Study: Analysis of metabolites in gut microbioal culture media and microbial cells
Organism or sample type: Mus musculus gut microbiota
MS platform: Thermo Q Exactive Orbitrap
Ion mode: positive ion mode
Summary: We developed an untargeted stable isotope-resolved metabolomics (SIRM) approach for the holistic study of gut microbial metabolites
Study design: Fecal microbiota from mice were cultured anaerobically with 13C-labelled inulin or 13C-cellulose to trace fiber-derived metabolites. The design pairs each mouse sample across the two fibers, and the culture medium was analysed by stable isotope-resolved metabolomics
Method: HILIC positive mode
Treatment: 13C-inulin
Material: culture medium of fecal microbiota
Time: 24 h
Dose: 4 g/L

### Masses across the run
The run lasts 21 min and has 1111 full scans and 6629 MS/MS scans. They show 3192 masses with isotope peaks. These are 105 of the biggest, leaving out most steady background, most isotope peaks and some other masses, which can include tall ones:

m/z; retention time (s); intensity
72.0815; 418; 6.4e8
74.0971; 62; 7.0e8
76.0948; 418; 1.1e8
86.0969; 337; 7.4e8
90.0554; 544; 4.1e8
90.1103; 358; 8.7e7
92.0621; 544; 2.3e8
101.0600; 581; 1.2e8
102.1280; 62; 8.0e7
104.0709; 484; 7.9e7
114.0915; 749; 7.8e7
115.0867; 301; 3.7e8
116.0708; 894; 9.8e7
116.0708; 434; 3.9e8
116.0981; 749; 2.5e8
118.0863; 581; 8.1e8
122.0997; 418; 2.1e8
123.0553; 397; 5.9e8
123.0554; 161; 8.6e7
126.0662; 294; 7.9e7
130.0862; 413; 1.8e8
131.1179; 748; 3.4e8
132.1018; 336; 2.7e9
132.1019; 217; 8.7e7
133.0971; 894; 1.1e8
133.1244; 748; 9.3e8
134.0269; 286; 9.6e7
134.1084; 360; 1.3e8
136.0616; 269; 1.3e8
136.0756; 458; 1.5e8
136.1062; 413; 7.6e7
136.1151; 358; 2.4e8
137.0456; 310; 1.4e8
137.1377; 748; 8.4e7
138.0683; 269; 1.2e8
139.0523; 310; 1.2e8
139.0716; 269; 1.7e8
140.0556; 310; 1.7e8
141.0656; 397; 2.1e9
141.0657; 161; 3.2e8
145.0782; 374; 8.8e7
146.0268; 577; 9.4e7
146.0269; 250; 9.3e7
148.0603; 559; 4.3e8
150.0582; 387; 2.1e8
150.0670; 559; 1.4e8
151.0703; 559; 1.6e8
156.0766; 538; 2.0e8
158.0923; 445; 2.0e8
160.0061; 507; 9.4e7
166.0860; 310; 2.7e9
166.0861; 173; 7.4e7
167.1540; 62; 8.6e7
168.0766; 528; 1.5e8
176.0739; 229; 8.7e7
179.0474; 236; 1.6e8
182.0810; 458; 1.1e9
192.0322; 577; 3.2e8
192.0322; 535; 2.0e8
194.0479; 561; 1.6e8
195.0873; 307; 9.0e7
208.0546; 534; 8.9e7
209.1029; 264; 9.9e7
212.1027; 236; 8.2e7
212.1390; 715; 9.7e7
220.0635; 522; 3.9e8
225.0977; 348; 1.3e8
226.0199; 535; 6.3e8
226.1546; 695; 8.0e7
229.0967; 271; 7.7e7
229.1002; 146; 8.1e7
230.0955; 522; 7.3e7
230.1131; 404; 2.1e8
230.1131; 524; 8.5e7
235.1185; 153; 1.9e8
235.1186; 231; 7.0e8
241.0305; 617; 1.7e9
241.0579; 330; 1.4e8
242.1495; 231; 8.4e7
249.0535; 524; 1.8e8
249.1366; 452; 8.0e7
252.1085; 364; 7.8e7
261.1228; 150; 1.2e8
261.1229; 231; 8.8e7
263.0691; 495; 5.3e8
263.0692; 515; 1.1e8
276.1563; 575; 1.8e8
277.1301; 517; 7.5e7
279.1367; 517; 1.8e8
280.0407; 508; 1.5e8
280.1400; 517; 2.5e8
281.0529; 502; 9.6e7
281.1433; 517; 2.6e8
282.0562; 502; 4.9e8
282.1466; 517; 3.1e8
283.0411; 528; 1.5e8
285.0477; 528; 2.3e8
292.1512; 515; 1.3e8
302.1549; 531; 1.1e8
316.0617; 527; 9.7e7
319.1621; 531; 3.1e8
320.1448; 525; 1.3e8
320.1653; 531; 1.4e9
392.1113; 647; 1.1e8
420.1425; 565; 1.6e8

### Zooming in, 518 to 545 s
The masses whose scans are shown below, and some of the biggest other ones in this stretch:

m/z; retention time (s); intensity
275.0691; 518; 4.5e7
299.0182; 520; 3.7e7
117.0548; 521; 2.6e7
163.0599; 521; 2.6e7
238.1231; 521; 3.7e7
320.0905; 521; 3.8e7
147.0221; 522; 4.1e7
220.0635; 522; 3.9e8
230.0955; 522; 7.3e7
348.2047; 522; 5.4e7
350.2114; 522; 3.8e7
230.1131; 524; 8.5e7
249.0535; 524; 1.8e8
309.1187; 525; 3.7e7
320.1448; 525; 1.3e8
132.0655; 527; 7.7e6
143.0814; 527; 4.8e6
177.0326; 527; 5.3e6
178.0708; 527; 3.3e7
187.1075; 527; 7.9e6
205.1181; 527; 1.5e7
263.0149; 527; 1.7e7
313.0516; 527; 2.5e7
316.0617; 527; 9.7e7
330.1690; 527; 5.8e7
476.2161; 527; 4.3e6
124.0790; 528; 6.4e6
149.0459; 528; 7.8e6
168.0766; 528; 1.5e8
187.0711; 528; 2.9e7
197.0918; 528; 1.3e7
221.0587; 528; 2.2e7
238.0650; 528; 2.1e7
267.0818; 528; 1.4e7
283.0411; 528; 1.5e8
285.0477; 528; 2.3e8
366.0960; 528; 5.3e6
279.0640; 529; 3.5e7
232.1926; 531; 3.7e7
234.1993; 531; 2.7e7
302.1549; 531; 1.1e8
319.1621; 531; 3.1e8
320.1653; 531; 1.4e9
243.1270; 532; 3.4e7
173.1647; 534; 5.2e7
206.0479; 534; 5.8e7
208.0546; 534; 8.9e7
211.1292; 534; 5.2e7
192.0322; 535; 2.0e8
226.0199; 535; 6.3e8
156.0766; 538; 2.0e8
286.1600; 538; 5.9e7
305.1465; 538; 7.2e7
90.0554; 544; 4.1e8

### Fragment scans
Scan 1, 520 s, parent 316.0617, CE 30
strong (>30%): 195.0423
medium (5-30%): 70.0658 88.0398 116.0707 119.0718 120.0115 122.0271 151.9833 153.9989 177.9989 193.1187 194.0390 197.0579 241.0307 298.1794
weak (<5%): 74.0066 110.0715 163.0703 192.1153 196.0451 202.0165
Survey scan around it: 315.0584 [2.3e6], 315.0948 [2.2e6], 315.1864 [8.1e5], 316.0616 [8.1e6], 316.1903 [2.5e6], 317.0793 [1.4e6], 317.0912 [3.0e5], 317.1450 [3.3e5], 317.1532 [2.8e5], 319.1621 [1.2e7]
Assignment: Fragments with one fitting formula: 116.0707 C5H10NO2+, 88.0398 C3H6NO2+, 70.0658 C4H8N+.

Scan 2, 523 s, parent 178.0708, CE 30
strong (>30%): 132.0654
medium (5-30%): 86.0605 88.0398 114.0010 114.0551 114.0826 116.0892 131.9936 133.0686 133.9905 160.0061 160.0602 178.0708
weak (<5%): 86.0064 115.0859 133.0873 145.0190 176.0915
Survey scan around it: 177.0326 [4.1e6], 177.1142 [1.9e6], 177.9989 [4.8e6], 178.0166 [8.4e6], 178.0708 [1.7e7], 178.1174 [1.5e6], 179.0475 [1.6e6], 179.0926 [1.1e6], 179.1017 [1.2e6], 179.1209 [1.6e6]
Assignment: Ion C6H12NO5+, likely [M+H]+ of C6H11NO5; structure open. Estimated probability 0.97. Class: Carboxylic acids and derivatives.
Peaks:
- 178.0708 = C6H12NO5+ precursor
- 160.0602 = C6H10NO4+ (H2O lost)
- 132.0654 = C5H10NO3+ (CH2O2 lost)
- 114.0551 = C5H8NO2+ (CH2O2 + H2O lost)
- 88.0398 = C3H6NO2+ (C3H6O3 lost)
- 86.0605 = C4H8NO+ (C2H4O4 lost)
Chance of each structure for C6H11NO5 [M+H]+:
- 2-(carboxymethylamino)-3-hydroxybutanoic acid, CC(O)C(NCC(=O)O)C(=O)O, p=0.12
- none of these, p=0.88

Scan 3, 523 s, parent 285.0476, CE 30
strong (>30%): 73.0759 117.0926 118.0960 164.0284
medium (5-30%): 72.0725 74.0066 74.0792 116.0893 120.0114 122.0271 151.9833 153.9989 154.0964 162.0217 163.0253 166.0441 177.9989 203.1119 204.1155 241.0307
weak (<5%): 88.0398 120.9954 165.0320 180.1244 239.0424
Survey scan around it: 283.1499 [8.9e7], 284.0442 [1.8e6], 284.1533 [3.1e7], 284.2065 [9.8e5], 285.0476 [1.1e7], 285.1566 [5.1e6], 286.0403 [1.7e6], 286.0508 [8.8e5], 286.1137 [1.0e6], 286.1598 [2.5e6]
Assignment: Ion formula probably C10H13N4O2S2+. Estimated probability 0.69.
Peaks:
- 177.9989 = C5H8NO2S2+
- 166.0441 = C7H8N3S+
- 164.0284 = C7H6N3S+
- 153.9989 = C3H8NO2S2+
- 151.9833 = C3H6NO2S2+
- 122.0271 = C3H8NO2S+
- 120.0114 = C3H6NO2S+
- 88.0398 = C3H6NO2+
- 74.0066 = C2H4NS+
- 73.0759 = C3H9N2+

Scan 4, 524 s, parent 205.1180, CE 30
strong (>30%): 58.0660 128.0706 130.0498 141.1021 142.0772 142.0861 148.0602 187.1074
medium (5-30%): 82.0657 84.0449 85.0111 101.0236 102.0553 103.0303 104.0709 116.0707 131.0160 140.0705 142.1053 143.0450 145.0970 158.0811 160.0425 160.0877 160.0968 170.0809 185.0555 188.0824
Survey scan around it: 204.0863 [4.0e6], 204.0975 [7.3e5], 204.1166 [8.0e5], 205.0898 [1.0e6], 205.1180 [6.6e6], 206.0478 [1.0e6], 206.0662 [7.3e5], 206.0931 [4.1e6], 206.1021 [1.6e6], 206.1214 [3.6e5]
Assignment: Ion C8H17N2O4+, likely [M+H]+ of C8H16N2O4; structure open. Estimated probability 0.90. Class: Carboxylic acids and derivatives.
Peaks:
- 187.1074 = C8H15N2O3+ (H2O lost)
- 170.0809 = C8H12NO3+ (H2O + NH3 lost)
- 160.0968 = C7H14NO3+ (CH3NO lost)
- 158.0811 = C7H12NO3+ (CH5NO lost)
- 148.0602 = C5H10NO4+ (C3H7N lost)
- 145.0970 = C6H13N2O2+ (C2H4O2 lost)
- 143.0450 = C5H7N2O3+
- 142.0861 = C7H12NO2+ (CH5NO2 lost)
- 141.1021 = C7H13N2O+ (CH2O2 + H2O lost)
- 140.0705 = C7H10NO2+
- 130.0498 = C5H8NO3+ (C3H9NO lost)
- 128.0706 = C6H10NO2+ (C2H7NO2 lost)
- 116.0707 = C5H10NO2+ (C3H7NO2 lost)
- 104.0709 = C4H10NO2+
- 102.0553 = C4H8NO2+
- 101.0236 = C4H5O3+
- 84.0449 = C4H6NO+
- 82.0657 = C5H8N+
- 58.0660 = C3H8N+
Chance of each structure for C8H16N2O4 [M+H]+:
- CC(CO)NC(CCC(N)=O)C(=O)O, p=0.10
- NCCCNC(CCC(=O)O)C(=O)O, p=0.08
- none of these, p=0.82

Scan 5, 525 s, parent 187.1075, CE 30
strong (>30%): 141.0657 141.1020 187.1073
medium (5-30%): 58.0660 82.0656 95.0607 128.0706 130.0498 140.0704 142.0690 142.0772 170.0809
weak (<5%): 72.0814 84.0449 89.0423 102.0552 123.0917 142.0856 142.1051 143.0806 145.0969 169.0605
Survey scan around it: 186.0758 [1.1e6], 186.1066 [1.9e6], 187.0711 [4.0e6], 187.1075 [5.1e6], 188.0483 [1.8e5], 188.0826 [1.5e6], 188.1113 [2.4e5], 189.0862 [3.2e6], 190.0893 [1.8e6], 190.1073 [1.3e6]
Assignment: Elutes with scan 4, and together they fit one molecule, C8H16N2O4, as [M+H]+ there and [M+H-H2O]+ here. That would make the ion C8H15N2O3+.
Peaks:
- 187.1073 = C8H15N2O3+ precursor
- 170.0809 = C8H12NO3+ (NH3 lost)
- 142.0856 = C7H12NO2+ (CH3NO lost)
- 141.1020 = C7H13N2O+ (CH2O2 lost)
- 141.0657 = C6H9N2O2+ (C2H6O lost)
- 140.0704 = C7H10NO2+ (CH5NO lost)
- 130.0498 = C5H8NO3+ (C3H7N lost)
- 128.0706 = C6H10NO2+ (C2H5NO lost)
- 95.0607 = C5H7N2+ (C3H8O3 lost)
- 84.0449 = C4H6NO+
- 82.0656 = C5H8N+
- 58.0660 = C3H8N+

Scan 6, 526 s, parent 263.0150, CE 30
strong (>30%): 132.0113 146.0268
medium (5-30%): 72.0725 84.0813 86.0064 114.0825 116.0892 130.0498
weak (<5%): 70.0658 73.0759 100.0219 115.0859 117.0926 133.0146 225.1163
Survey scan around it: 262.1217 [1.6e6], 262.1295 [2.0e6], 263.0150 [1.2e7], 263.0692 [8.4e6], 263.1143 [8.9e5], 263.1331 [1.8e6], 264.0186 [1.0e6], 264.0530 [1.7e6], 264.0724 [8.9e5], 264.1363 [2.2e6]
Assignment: The ion at 132.0113 would be the monomer if this is a proton-bound dimer. Tentative formulas, best first: C8H11N2O4S2+, score 0.83. If right, neutral C8H10N2O4S2, [M+H]+. If C8H11N2O4S2+: assigned ions: 146.0268 C5H8NO2S+, 132.0113 C4H6NO2S+, 130.0498 C5H8NO3+, 115.0859 C5H11N2O+, 100.0219 C4H6NS+, 86.0064 C3H4NS+, 84.0813 C5H10N+.

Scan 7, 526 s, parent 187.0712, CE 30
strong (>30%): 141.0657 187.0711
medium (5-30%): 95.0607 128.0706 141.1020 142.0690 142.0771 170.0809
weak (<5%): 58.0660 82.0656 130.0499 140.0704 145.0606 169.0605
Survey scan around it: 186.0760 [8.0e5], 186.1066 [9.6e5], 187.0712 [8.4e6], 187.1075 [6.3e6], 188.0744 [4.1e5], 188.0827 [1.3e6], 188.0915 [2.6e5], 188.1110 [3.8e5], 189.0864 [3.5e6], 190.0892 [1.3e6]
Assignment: Ion C7H11N2O4+, likely [M+H]+ of C7H10N2O4; structure open. Estimated probability 0.91. Class: Carboxylic acids and derivatives.
Peaks:
- 187.0711 = C7H11N2O4+ precursor
- 141.0657 = C6H9N2O2+ (CH2O2 lost)
- 128.0706 = C6H10NO2+ (CHNO2 lost)
- 95.0607 = C5H7N2+ (C2H4O4 lost)
- 82.0656 = C5H8N+
- 58.0660 = C3H8N+

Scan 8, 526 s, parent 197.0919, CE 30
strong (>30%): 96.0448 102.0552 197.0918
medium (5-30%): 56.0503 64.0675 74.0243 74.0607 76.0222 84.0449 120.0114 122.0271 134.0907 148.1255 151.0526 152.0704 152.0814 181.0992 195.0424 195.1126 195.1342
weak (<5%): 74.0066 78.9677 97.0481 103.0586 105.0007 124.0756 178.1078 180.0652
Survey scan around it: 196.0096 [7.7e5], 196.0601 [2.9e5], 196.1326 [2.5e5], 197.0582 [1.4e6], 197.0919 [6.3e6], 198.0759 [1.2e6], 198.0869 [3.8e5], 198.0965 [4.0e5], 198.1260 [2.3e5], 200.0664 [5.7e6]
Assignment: Ion formula probably C9H13N2O3+. This spectrum alone may not be enough to confirm it. Estimated probability 0.83.
Peaks:
- 197.0918 = C9H13N2O3+ precursor
- 180.0652 = C9H10NO3+ (NH3 lost)
- 152.0704 = C8H10NO2+ (CH3NO lost)
- 102.0552 = C4H8NO2+ (C5H5NO lost)
- 96.0448 = C5H6NO+
- 84.0449 = C4H6NO+
- 74.0607 = C3H8NO+
- 74.0243 = C2H4NO2+
- 56.0503 = C3H6N+

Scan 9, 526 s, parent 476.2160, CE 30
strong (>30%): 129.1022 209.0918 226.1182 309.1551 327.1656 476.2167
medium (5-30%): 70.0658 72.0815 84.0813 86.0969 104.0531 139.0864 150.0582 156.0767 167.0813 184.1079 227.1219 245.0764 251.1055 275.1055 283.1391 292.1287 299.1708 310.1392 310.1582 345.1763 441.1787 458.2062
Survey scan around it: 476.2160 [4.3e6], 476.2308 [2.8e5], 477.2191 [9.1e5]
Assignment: Tentative formulas, best first: C19H34N5O7S+, score 0.08. Precursor loses H2O to 458.2062, H2O + NH3 to 441.1787. Fragments with one fitting formula: 156.0767 C6H10N3O2+, 139.0864 C7H11N2O+, 129.1022 C6H13N2O+, 86.0969 C5H12N+, 84.0813 C5H10N+, 72.0815 C4H10N+, 70.0658 C4H8N+. Often a marker: 84.0813 (lysine or pipecolate immonium), 70.0658 (proline immonium); isomers are possible.

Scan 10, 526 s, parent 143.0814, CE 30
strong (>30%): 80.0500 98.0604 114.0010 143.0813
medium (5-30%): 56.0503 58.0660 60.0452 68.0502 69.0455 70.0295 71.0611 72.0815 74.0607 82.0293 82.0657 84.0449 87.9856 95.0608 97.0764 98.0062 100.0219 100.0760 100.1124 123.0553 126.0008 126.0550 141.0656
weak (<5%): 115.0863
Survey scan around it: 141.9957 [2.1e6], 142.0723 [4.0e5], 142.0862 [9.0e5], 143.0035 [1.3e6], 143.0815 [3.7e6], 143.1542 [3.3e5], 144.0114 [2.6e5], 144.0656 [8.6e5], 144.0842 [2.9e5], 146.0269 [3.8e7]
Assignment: Ion C6H11N2O2+, likely [M+H]+ of C6H10N2O2; structure open. Estimated probability 0.78.
Peaks:
- 143.0813 = C6H11N2O2+ precursor
- 126.0550 = C6H8NO2+ (NH3 lost)
- 115.0863 = C5H11N2O+ (CO lost)
- 100.0760 = C5H10NO+ (HNCO lost)
- 98.0604 = C5H8NO+ (CH3NO lost)
- 97.0764 = C5H9N2+ (CH2O2 lost)
- 95.0608 = C5H7N2+ (CH4O2 lost)
- 84.0449 = C4H6NO+ (C2H5NO lost)
- 82.0657 = C5H8N+ (CH3NO2 lost)
- 82.0293 = C4H4NO+ (C2H7NO lost)
- 80.0500 = C5H6N+ (CH5NO2 lost)
- 74.0607 = C3H8NO+ (C3H3NO lost)
- 72.0815 = C4H10N+ (C2HNO2 lost)
- 71.0611 = C3H7N2+ (C3H4O2 lost)
- 70.0295 = C3H4NO+ (C3H7NO lost)
- 69.0455 = C3H5N2+ (C3H6O2 lost)
- 68.0502 = C4H6N+ (C2H5NO2 lost)
- 60.0452 = C2H6NO+ (C4H5NO lost)
- 58.0660 = C3H8N+ (C3H3NO2 lost)
- 56.0503 = C3H6N+ (C3H5NO2 lost)

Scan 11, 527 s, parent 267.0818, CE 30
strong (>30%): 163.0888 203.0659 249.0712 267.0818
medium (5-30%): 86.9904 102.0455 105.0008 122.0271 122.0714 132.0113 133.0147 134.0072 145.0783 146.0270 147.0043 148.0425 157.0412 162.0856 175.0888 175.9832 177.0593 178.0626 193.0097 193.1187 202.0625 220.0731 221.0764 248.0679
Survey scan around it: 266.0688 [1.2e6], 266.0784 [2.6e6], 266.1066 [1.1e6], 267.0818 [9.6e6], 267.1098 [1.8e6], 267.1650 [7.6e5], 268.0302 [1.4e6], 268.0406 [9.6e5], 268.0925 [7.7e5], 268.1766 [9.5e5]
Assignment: Precursor loses H2O to 249.0712, CH2O2 to 221.0764, CH2O2 + H2O to 203.0659.

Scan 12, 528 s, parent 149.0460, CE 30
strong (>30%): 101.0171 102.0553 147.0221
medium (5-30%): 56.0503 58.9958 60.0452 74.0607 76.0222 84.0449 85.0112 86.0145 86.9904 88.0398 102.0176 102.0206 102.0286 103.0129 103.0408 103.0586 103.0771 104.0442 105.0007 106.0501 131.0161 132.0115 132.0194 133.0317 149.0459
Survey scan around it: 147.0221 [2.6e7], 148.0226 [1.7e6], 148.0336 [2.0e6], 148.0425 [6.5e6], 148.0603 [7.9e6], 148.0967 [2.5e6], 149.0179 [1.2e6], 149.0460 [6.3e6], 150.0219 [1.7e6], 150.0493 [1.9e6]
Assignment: Precursor loses CH2O2 to 103.0408. Fragments with one fitting formula: 88.0398 C3H6NO2+, 84.0449 C4H6NO+. Often a marker: 84.0449 (glutamate or glutamine fragment); isomers are possible.

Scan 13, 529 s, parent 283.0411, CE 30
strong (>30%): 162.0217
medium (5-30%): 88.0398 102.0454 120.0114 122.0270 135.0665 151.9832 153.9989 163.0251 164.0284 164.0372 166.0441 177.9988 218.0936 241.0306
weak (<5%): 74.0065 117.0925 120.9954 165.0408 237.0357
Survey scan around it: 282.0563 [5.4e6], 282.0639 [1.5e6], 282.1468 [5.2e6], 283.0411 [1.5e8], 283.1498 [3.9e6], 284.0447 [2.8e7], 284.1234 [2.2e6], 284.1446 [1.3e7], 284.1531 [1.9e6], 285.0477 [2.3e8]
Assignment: Likely n-monoacetylcystine, CC(=O)NC(CSSCC(N)C(=O)O)C(=O)O (C8H14N2O5S2, [M+H]+). Estimated probability 0.71. Class: Carboxylic acids and derivatives.
Peaks:
- 241.0306 = C6H13N2O4S2+ (C2H2O lost)
- 177.9988 = C5H8NO2S2+
- 164.0372 = C5H10NO3S+ from *SCC(NC(C)=O)C(=O)O
- 162.0217 = C5H8NO3S+ from *SCC(NC(C)=O)C(=O)O
- 153.9989 = C3H8NO2S2+
- 151.9832 = C3H6NO2S2+
- 122.0270 = C3H8NO2S+
- 120.9954 = C3H5O3S+
- 120.0114 = C3H6NO2S+
- 88.0398 = C3H6NO2+
- 74.0065 = C2H4NS+
Chance of each structure for C8H14N2O5S2 [M+H]+:
- n-monoacetylcystine, CC(=O)NC(CSSCC(N)C(=O)O)C(=O)O, p=0.71
- none of these, p=0.29

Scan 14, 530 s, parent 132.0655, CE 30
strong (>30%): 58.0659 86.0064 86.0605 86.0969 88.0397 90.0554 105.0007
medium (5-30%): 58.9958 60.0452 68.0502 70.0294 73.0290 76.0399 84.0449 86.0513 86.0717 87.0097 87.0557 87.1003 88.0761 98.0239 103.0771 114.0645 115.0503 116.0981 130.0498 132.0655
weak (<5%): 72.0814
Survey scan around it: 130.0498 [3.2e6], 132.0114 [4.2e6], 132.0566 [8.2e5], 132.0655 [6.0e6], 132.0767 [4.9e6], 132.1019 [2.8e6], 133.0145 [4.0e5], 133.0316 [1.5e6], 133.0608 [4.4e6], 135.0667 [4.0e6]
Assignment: Ion C5H10NO3+, likely [M+H]+ of C5H9NO3; structure open. The spectrum may be mixed.

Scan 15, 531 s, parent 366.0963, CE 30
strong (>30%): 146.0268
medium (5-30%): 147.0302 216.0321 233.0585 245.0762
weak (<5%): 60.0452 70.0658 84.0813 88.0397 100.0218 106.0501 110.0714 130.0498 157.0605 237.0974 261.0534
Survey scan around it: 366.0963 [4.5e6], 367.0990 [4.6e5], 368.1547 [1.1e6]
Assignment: Tentative formulas, best first: C12H20N3O8S+, score 0.69. If right, neutral C12H19N3O8S, [M+H]+. If C12H20N3O8S+: assigned ions: 261.0534 C9H13N2O5S+, 245.0762 C9H13N2O6+, 233.0585 C8H13N2O4S+, 216.0321 C8H10NO4S+, 157.0605 C6H9N2O3+, 146.0268 C5H8NO2S+, 100.0218 C4H6NS+, 60.0452 C2H6NO+.

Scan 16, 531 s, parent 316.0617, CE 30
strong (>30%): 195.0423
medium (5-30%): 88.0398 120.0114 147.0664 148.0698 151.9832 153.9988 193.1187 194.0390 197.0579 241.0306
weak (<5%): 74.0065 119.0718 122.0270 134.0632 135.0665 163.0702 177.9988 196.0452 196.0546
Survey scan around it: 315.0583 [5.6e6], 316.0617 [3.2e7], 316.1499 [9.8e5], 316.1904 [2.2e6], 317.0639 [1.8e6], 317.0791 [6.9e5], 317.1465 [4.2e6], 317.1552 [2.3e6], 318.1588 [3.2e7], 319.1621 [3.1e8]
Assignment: Fragments with one fitting formula: 147.0664 C7H7N4+, 88.0398 C3H6NO2+.

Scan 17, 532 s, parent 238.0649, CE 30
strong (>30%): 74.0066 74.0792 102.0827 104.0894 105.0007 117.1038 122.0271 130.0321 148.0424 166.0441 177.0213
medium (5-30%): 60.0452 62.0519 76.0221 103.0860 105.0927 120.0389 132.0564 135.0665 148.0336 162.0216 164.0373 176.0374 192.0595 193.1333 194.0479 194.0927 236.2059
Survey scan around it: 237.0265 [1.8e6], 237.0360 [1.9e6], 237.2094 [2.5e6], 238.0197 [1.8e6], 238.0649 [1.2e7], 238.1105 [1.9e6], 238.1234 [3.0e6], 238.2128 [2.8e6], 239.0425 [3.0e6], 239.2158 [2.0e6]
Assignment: Precursor loses CH2O2 to 192.0595.

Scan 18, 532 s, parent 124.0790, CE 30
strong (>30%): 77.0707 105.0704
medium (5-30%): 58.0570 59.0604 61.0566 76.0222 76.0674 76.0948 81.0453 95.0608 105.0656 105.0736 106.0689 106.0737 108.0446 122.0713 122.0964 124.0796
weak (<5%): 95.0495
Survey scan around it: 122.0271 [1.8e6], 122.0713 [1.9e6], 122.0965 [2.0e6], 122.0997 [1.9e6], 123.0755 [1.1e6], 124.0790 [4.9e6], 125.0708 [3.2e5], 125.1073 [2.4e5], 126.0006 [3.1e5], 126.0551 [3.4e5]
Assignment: Precursor loses H2O to 106.0689.

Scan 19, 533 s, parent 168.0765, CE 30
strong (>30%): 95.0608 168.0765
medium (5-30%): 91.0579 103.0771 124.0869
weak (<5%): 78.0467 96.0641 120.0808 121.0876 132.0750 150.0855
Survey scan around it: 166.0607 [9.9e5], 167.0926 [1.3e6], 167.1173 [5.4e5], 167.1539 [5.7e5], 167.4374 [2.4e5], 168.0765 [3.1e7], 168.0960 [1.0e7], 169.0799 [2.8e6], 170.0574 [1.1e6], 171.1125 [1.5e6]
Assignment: [M+H]+ of C7H9N3O2; best candidate, uncertain: Spinacine, O=C(O)C1Cc2[nH]cnc2CN1. Estimated probability 0.67.
Peaks:
- 168.0765 = C7H10N3O2+ precursor
- 124.0869 = C6H10N3+ (CO2 lost)
- 95.0608 = C5H7N2+ (C2H3NO2 lost)
Chance of each structure for C7H9N3O2 [M+H]+:
- Spinacine, O=C(O)C1Cc2[nH]cnc2CN1, p=0.67
- none of these, p=0.33

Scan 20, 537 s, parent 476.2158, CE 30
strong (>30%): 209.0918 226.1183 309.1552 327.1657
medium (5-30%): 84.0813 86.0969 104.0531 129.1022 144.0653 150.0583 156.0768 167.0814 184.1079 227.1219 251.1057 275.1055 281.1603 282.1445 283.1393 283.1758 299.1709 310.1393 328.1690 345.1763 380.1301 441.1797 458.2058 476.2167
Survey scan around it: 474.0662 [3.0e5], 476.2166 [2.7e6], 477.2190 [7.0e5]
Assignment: Tentative formulas, best first: C25H32F2N3O2S+, score 0.43. Precursor loses H2O to 458.2058. Fragments with one fitting formula: 167.0814 C8H11N2O2+, 156.0768 C6H10N3O2+, 144.0653 C6H10NO3+, 129.1022 C6H13N2O+, 86.0969 C5H12N+, 84.0813 C5H10N+. Often a marker: 84.0813 (lysine or pipecolate immonium); isomers are possible.

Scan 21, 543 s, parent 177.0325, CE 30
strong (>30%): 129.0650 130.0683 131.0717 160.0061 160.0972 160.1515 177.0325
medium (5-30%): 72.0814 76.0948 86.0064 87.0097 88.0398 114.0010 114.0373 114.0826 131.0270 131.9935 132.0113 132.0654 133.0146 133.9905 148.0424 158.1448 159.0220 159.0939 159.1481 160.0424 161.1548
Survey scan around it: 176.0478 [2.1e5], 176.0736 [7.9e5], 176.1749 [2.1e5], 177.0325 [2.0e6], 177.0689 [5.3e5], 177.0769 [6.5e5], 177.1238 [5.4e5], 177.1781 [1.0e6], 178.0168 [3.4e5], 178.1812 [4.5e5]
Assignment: Ion formula probably C5H9N2O3S+. The spectrum may be mixed.

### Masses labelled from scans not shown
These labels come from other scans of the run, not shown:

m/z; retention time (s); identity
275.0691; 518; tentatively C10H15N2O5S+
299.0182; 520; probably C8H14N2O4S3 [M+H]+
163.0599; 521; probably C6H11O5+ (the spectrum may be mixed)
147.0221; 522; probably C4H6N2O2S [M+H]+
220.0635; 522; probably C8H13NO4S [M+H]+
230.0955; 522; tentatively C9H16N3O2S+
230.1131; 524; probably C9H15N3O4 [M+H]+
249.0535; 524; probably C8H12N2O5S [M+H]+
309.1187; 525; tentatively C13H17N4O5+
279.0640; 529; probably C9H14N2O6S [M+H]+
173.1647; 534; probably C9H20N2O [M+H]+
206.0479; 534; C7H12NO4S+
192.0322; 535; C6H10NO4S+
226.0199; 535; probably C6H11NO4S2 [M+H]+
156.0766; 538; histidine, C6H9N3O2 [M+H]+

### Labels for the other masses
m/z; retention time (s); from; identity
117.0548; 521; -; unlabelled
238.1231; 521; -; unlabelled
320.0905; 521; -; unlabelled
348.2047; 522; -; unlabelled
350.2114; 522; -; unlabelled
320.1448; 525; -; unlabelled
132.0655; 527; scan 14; probably C5H9NO3 [M+H]+ (the spectrum may be mixed)
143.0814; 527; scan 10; probably C6H10N2O2 [M+H]+
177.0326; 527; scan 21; tentatively C5H9N2O3S+ (the spectrum may be mixed)
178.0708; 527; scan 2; probably C6H11NO5 [M+H]+
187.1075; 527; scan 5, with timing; probably [M+H-H2O]+ of the molecule that gives 205.1181 (C8H16N2O4)
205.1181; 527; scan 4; probably C8H16N2O4 [M+H]+
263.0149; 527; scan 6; unlabelled
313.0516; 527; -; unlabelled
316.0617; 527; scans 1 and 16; unlabelled
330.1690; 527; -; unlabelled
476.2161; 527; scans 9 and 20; unlabelled
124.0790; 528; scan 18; unlabelled
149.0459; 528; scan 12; unlabelled
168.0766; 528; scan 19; tentatively Spinacine, C7H9N3O2 [M+H]+
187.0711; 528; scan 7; probably C7H10N2O4 [M+H]+
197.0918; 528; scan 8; tentatively C9H13N2O3+
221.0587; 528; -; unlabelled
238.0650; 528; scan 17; unlabelled
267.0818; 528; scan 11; unlabelled
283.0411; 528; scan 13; likely n-monoacetylcystine, C8H14N2O5S2 [M+H]+
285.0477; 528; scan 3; tentatively C10H13N4O2S2+
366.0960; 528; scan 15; unlabelled
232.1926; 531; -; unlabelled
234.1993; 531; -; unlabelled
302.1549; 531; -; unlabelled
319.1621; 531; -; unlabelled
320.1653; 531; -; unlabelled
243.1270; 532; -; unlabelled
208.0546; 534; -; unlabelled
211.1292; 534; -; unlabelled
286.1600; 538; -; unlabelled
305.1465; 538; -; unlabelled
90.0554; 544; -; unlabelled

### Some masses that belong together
- At 527 s, 2 masses probably come from one molecule, C8H16N2O4: 205.1181 [M+H]+ and 187.1075 [M+H-H2O]+.